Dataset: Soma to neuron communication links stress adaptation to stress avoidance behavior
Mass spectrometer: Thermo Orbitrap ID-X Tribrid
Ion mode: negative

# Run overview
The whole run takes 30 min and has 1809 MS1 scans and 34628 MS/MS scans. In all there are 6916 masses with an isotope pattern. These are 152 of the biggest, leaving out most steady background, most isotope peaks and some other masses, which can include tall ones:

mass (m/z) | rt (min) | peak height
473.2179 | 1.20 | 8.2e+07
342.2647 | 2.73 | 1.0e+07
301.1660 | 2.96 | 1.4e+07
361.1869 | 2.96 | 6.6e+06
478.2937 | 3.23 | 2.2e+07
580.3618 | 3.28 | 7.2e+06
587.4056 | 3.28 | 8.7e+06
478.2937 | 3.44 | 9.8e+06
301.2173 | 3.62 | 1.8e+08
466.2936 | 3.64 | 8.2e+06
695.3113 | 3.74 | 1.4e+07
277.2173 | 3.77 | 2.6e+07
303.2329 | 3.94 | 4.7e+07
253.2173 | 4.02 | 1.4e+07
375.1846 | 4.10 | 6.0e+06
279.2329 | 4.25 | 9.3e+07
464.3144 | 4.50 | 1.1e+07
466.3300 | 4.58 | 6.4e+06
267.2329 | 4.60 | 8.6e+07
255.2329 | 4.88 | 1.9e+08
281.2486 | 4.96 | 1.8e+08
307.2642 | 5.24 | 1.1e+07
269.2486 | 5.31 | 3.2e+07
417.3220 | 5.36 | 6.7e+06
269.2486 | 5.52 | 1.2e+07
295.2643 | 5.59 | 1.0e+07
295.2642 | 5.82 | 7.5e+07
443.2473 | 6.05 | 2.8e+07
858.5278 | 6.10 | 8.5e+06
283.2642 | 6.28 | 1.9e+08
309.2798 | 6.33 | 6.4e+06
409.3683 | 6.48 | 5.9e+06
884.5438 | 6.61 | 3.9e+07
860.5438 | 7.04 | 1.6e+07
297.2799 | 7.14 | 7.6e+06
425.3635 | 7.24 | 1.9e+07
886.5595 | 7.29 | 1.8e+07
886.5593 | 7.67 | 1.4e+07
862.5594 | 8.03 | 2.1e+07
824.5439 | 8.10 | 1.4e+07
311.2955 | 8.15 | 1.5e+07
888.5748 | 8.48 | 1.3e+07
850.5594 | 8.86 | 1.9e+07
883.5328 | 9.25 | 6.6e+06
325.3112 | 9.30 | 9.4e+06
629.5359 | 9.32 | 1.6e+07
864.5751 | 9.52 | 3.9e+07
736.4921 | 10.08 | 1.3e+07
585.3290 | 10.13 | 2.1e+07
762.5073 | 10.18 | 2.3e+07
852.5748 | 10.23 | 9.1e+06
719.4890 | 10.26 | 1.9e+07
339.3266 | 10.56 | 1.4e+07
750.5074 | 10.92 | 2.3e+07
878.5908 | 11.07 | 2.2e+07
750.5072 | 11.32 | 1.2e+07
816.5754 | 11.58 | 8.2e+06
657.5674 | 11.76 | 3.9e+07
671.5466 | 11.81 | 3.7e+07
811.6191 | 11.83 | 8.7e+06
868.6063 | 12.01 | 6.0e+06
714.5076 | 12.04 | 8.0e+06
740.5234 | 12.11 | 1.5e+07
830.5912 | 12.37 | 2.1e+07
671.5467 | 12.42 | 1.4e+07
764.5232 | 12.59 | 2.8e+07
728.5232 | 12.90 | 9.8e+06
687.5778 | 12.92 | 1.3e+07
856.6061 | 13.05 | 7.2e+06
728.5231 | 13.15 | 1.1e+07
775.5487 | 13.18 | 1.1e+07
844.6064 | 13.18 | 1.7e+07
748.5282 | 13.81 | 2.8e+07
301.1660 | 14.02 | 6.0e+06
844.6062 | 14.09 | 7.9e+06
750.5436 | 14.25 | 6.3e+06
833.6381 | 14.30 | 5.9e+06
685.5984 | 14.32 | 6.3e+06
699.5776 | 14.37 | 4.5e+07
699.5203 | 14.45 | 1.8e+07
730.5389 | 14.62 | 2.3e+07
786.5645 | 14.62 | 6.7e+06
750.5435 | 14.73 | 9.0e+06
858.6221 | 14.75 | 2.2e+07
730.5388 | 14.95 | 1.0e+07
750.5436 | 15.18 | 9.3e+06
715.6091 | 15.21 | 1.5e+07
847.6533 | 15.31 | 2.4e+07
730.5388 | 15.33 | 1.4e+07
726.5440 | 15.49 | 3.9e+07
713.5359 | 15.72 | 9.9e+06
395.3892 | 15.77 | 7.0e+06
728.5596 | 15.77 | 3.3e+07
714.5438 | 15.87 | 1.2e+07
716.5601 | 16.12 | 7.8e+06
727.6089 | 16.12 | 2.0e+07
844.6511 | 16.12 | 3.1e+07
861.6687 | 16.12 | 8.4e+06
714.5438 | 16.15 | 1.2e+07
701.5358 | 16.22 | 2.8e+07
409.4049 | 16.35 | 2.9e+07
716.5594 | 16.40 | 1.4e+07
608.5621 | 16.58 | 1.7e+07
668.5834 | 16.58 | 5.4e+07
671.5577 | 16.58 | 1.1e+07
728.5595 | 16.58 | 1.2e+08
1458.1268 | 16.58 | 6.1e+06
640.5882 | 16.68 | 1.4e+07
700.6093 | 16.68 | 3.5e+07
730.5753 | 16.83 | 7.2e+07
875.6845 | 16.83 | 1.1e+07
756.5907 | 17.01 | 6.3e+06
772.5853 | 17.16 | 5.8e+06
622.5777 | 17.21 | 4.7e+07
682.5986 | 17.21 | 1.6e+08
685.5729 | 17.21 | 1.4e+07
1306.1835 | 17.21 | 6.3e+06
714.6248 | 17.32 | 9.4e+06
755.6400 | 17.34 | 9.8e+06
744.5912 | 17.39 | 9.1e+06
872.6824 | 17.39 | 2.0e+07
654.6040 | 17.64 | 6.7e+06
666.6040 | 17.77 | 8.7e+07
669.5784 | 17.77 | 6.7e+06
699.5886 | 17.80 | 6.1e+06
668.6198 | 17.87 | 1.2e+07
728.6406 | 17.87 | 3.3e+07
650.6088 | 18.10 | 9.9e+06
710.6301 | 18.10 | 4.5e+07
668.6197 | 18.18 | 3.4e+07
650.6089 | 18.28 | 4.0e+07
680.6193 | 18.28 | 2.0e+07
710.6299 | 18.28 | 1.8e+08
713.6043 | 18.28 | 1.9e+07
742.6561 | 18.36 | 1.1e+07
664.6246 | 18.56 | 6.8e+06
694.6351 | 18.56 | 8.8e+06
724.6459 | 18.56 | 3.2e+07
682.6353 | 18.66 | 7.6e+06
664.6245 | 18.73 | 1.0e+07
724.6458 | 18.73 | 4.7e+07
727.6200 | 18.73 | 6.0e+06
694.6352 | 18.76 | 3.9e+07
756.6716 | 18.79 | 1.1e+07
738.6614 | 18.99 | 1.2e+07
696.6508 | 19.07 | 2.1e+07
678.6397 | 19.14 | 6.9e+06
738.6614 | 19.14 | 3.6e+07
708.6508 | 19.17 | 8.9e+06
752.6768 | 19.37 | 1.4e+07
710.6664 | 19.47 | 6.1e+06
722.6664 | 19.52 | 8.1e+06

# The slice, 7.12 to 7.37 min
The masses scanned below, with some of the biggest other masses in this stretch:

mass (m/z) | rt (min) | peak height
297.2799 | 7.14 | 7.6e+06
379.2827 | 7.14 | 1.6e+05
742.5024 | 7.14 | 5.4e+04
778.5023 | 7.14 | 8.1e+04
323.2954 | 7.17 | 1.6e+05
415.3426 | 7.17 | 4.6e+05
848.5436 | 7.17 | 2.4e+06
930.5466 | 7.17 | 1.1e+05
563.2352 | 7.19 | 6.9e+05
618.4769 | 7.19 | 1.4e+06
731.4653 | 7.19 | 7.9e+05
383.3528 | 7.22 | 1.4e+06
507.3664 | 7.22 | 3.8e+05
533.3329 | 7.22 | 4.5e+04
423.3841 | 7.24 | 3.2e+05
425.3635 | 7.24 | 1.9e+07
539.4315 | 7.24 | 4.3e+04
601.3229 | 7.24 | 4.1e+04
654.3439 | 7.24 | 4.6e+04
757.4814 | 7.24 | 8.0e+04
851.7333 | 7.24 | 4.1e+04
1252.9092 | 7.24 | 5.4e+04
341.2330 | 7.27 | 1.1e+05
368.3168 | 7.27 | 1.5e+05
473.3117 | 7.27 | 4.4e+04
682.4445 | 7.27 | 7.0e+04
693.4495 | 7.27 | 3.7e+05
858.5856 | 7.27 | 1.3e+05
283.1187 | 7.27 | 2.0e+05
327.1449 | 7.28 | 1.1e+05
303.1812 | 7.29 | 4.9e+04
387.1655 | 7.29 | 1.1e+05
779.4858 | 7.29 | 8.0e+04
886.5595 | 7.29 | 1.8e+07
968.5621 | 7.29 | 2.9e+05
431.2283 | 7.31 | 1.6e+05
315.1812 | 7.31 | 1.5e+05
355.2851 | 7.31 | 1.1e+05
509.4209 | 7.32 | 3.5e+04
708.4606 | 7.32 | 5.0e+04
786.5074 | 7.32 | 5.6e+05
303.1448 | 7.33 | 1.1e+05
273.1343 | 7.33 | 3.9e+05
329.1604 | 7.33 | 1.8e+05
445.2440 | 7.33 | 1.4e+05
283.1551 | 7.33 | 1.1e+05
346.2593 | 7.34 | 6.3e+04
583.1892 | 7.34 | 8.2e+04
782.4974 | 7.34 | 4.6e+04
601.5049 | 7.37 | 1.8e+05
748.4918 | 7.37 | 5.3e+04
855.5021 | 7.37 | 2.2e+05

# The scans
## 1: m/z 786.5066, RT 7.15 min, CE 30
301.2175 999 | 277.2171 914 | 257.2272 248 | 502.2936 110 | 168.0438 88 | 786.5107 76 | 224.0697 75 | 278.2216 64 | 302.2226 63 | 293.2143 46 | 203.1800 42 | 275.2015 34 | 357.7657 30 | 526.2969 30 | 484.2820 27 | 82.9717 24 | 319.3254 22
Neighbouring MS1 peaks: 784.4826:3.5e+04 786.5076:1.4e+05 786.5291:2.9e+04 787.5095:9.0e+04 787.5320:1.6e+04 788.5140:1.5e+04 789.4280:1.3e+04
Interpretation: Ion C45H73NO8P-, likely [M-H]- of C45H74NO8P; structure open. Estimated probability 0.99.
Structure candidates for C45H74NO8P [M-H]-, most likely first:
  CCC=CCC=CCC=CCC=CCC=CCCCC(=O)OC(COC(=O)CCCCC=CCC=CCC=CCCCCC)COP(=O)(O)OCCN(C)C, p=18%
  CCC=CCC=CCC=CCC=CCC=CCCCC(=O)OCC(COP(=O)(O)OCCN(C)C)OC(=O)CCCCCCCC=CCC=CCC=CCC, p=17%
  other, p=65%
Fragment ions:
  786.5107 = C45H73NO8P- (precursor)
  502.2936 = C25H45NO7P-
  301.2175 = C20H29O2-
  277.2171 = C18H29O2-
  257.2272 = C19H29-
  224.0697 = C7H15NO5P-
  203.1800 = C15H23-
  168.0438 = C4H11NO4P-

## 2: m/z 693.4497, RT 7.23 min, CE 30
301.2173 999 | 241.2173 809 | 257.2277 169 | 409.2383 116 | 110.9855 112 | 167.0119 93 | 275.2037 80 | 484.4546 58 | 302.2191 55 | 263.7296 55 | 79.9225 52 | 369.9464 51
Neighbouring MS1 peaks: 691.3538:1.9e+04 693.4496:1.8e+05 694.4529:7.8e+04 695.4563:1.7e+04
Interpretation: C39H67O8P, [M-H]-: *OCC(COP(=O)(O)OC)O* with * = 2 chains, 35:5 in total or an isomer (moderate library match).
Fragment ions:
  301.2173 = C20H29O2-
  257.2277 = C19H29-
  241.2173 = C15H29O2-
  167.0119 = C4H8O5P-

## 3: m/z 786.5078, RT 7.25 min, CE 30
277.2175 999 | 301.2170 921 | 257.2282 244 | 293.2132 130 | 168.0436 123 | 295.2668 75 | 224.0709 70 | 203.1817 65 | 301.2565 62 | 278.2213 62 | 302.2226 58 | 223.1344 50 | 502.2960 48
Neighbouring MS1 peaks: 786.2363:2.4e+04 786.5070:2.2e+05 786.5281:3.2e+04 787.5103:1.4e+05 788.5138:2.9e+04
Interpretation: Ion C45H73NO8P-, likely [M-H]- of C45H74NO8P; structure open. Estimated probability 0.98.
Structure candidates for C45H74NO8P [M-H]-, most likely first:
  CCC=CCC=CCC=CCC=CCC=CCCCC(=O)OC(COC(=O)CCCCC=CCC=CCC=CCCCCC)COP(=O)(O)OCCN(C)C, p=18%
  CCC=CCC=CCC=CCC=CCC=CCCCC(=O)OCC(COP(=O)(O)OCCN(C)C)OC(=O)CCCCCCCC=CCC=CCC=CCC, p=17%
  other, p=65%
Fragment ions:
  301.2170 = C20H29O2-
  293.2132 = C18H29O3-
  277.2175 = C18H29O2-
  257.2282 = C19H29-
  224.0709 = C14H10NO2-
  223.1344 = C13H19O3-
  168.0436 = C4H11NO4P-

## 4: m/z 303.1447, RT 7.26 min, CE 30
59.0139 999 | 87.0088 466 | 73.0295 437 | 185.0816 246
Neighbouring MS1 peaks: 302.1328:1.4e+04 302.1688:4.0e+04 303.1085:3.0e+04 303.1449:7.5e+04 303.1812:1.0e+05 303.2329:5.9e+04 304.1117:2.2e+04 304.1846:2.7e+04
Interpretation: Ion formula C14H23O7-; adduct and structure open. Estimated probability 0.95.
Fragment ions:
  185.0816 = C9H13O4- (C5H10O3 lost)
  87.0088 = C3H3O3-
  73.0295 = C3H5O2-
  59.0139 = C2H3O2-

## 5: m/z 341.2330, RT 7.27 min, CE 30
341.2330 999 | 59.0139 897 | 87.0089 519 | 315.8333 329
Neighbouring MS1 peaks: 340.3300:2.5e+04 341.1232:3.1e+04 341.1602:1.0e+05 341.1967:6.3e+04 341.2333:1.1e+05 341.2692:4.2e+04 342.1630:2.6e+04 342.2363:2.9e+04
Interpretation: Ion formula C19H33O5-; adduct and structure open. Estimated probability 0.96.
Fragment ions:
  341.2330 = C19H33O5- (precursor)
  87.0089 = C3H3O3-
  59.0139 = C2H3O2-

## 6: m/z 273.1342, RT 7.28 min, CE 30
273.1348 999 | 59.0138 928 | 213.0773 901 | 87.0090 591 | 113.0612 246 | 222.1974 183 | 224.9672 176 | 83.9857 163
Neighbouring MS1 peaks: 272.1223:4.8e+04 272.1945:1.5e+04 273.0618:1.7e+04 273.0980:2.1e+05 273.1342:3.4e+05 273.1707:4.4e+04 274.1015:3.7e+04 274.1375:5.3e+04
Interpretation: Ion formula C13H21O6-; adduct and structure open. Estimated probability 1.00.
Fragment ions:
  273.1348 = C13H21O6- (precursor)
  213.0773 = C10H13O5- (C3H8O lost)
  113.0612 = C6H9O2- (C7H12O4 lost)
  87.0090 = C3H3O3- (C10H18O3 lost)
  83.9857 = C3O3-•
  59.0138 = C2H3O2-

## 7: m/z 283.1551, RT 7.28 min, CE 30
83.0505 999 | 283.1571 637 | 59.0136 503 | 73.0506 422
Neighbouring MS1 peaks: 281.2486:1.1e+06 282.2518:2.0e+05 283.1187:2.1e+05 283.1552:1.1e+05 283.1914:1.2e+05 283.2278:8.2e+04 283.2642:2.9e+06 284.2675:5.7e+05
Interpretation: Ion formula C15H23O5-; adduct and structure open. Estimated probability 0.90.
Fragment ions:
  283.1571 = C15H23O5- (precursor)
  83.0505 = C5H7O-
  59.0136 = C2H3O2-

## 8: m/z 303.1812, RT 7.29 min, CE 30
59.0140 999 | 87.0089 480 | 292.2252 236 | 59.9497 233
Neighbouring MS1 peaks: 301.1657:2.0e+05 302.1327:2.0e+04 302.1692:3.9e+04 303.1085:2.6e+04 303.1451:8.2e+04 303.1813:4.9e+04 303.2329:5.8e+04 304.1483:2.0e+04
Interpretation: Ion formula C15H27O6-; adduct and structure open. Estimated probability 0.94.
Fragment ions:
  87.0089 = C3H3O3-
  59.0140 = C2H3O2-

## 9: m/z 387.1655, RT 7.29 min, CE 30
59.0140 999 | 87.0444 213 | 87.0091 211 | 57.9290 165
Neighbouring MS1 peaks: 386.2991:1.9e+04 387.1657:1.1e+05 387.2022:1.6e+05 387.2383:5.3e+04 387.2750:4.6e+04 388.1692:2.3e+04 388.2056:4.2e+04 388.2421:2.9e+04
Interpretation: Best ion formula, uncertain: C18H27O9-. Estimated probability 0.90. The spectrum may be mixed.
Fragment ions:
  87.0444 = C4H7O2-
  87.0091 = C3H3O3-
  59.0140 = C2H3O2-

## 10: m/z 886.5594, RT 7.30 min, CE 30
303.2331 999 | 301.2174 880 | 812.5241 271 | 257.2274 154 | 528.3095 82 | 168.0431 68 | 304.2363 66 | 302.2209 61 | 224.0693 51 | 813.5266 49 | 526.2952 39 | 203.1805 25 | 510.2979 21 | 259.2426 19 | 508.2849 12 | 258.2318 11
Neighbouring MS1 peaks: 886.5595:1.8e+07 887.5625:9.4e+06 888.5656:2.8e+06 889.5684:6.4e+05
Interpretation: [M+CH3COO]- of PC 20:4_20:5, C48H78NO8P (rule-based lipid annotation).
Fragment ions:
  812.5241 = C47H75NO8P- (C3H6O2 lost)
  528.3095 = C27H47NO7P-
  303.2331 = C20H31O2-
  301.2174 = C20H29O2-
  257.2274 = C19H29-
  224.0693 = C7H15NO5P-
  168.0431 = C4H11NO4P-

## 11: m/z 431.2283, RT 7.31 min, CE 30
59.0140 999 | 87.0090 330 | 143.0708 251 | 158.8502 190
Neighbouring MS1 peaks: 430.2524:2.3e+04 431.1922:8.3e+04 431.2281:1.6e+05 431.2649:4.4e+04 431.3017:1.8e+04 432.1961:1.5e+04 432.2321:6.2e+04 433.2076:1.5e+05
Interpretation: Best ion formula, uncertain: C21H35O9-. Estimated probability 0.74.
Fragment ions:
  143.0708 = C7H11O3-
  87.0090 = C3H3O3-
  59.0140 = C2H3O2-

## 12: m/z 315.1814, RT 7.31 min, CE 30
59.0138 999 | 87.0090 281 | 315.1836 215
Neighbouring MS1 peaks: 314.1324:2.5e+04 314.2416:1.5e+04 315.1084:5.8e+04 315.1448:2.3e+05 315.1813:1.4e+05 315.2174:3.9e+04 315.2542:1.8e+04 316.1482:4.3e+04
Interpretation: Ion formula C16H27O6-; adduct and structure open. Estimated probability 0.99.
Fragment ions:
  315.1836 = C16H27O6- (precursor)
  87.0090 = C3H3O3-
  59.0138 = C2H3O2-

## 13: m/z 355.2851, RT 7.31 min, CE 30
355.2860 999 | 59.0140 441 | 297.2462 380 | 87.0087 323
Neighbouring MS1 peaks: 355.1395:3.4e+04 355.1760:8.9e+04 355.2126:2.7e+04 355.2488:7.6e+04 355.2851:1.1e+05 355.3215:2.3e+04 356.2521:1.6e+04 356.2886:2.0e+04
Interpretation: Ion formula C21H39O4-; adduct and structure open. Estimated probability 0.99.
Fragment ions:
  355.2860 = C21H39O4- (precursor)
  87.0087 = C3H3O3-
  59.0140 = C2H3O2-

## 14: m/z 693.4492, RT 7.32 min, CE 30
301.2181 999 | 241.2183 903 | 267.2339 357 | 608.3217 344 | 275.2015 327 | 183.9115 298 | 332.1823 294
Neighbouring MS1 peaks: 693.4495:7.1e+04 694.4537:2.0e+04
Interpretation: Ion C39H66O8P-, likely [M-H]- of C39H67O8P; structure open. Estimated probability 0.84.
Structure candidates for C39H67O8P [M-H]-, most likely first:
  CCC=CCC=CCC=CCC=CCCCCC(=O)OC(COC(=O)CCCCCCCC=CCCCCCCC)COP(=O)(O)OC, p=45%
  CCC=CCC=CCC=CCC=CCC=CCCCC(=O)OC(COC(=O)CCCCCCCCCCCCCC)COP(=O)(O)OC, p=15%
  other, p=40%
Fragment ions:
  301.2181 = C20H29O2-
  275.2015 = C18H27O2-
  267.2339 = C17H31O2-
  241.2183 = C15H29O2-

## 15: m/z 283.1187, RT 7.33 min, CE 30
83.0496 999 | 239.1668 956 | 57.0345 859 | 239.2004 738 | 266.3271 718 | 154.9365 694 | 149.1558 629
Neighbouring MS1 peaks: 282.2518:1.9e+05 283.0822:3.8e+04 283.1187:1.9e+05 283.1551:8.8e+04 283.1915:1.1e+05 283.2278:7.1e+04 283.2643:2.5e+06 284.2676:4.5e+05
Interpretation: Ion formula C14H19O6-; adduct and structure open. This scan alone may not settle the call. The spectrum may be mixed.

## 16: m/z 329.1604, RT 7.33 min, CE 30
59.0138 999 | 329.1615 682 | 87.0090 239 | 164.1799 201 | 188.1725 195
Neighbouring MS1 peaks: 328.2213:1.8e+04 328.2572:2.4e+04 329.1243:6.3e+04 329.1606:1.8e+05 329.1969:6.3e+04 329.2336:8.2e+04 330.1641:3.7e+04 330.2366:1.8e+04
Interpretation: Best ion formula, uncertain: C16H25O7-. Estimated probability 0.85. The spectrum may be mixed.
Fragment ions:
  329.1615 = C16H25O7- (precursor)
  87.0090 = C3H3O3-
  59.0138 = C2H3O2-

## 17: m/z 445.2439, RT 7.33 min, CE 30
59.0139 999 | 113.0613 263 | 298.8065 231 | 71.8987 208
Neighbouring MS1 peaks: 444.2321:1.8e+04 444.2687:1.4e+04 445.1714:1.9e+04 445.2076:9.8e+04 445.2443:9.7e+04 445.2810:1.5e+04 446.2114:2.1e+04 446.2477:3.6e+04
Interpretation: Best ion formula, uncertain: C22H37O9-. Estimated probability 0.54. The spectrum may be mixed.
Fragment ions:
  113.0613 = C6H9O2-
  59.0139 = C2H3O2-

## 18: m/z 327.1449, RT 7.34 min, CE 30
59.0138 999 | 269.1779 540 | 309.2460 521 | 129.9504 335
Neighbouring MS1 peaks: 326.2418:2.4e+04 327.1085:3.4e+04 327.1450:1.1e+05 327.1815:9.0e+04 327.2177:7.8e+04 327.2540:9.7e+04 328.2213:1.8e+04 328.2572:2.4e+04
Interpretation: Best ion formula, uncertain: C16H23O7-. This scan alone may not settle the call. The spectrum may be mixed.

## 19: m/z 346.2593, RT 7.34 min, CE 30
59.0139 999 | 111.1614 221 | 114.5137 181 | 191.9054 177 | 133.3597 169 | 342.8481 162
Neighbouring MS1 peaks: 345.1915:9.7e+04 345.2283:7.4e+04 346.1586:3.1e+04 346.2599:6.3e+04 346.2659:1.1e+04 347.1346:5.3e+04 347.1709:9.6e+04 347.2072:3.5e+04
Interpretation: Ion formula C18H36NO5-; adduct and structure open. Estimated probability 0.94.
Fragment ions:
  59.0139 = C2H3O2-

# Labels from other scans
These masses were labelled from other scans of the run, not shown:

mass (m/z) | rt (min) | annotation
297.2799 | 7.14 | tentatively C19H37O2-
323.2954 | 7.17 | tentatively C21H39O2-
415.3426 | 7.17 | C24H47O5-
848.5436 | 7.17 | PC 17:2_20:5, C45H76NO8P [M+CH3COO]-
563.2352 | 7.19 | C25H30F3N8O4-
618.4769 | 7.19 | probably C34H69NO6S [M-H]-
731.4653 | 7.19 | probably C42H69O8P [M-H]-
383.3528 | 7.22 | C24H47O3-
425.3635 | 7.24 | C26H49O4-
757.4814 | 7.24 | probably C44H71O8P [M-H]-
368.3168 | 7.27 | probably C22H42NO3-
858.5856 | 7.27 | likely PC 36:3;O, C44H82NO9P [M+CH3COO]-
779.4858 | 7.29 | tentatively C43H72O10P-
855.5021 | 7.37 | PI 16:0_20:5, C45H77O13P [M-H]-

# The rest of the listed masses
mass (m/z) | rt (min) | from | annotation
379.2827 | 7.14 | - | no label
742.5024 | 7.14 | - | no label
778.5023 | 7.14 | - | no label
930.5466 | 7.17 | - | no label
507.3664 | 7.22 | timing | probably [M-H+CH3COONa]- of the molecule that gives 425.3635 (C26H50O4)
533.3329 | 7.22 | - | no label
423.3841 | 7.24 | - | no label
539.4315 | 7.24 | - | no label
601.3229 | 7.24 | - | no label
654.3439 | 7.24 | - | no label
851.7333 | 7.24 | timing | probably [2M-H]- of the molecule that gives 425.3635 (C26H50O4)
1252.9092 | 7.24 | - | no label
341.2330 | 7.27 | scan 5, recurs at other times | C19H33O5- (perhaps background, or a peak's tail)
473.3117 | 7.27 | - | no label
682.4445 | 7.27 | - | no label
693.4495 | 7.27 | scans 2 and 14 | probably C39H67O8P [M-H]-
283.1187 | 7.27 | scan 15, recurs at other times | probably C14H19O6- (the spectrum may be mixed) (perhaps background, or a peak's tail)
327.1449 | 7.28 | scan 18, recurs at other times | tentatively C16H23O7- (the spectrum may be mixed) (perhaps background, or a peak's tail)
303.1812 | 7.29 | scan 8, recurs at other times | C15H27O6- (perhaps background, or a peak's tail)
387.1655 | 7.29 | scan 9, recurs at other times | tentatively C18H27O9- (the spectrum may be mixed) (perhaps background, or a peak's tail)
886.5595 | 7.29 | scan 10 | PC 20:4_20:5, C48H78NO8P [M+CH3COO]-
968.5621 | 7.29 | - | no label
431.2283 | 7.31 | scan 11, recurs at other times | tentatively C21H35O9- (perhaps background, or a peak's tail)
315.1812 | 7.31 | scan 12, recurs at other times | C16H27O6- (perhaps background, or a peak's tail)
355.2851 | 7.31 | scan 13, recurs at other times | C21H39O4- (perhaps background, or a peak's tail)
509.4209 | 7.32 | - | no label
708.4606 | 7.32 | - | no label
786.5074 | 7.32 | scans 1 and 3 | probably C45H74NO8P [M-H]-
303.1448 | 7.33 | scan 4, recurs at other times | C14H23O7- (perhaps background, or a peak's tail)
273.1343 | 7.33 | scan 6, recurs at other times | C13H21O6- (perhaps background, or a peak's tail)
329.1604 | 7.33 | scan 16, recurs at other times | tentatively C16H25O7- (the spectrum may be mixed) (perhaps background, or a peak's tail)
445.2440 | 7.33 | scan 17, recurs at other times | tentatively C22H37O9- (the spectrum may be mixed) (perhaps background, or a peak's tail)
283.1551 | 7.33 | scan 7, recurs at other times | C15H23O5- (perhaps background, or a peak's tail)
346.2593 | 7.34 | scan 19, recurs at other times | C18H36NO5- (perhaps background, or a peak's tail)
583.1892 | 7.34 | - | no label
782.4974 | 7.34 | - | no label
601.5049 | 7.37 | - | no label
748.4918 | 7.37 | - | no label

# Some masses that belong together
- At 7.24 min, 3 masses probably come from one molecule, C26H50O4: 425.3635 [M-H]-, 507.3664 [M-H+CH3COONa]- and 851.7333 [2M-H]-.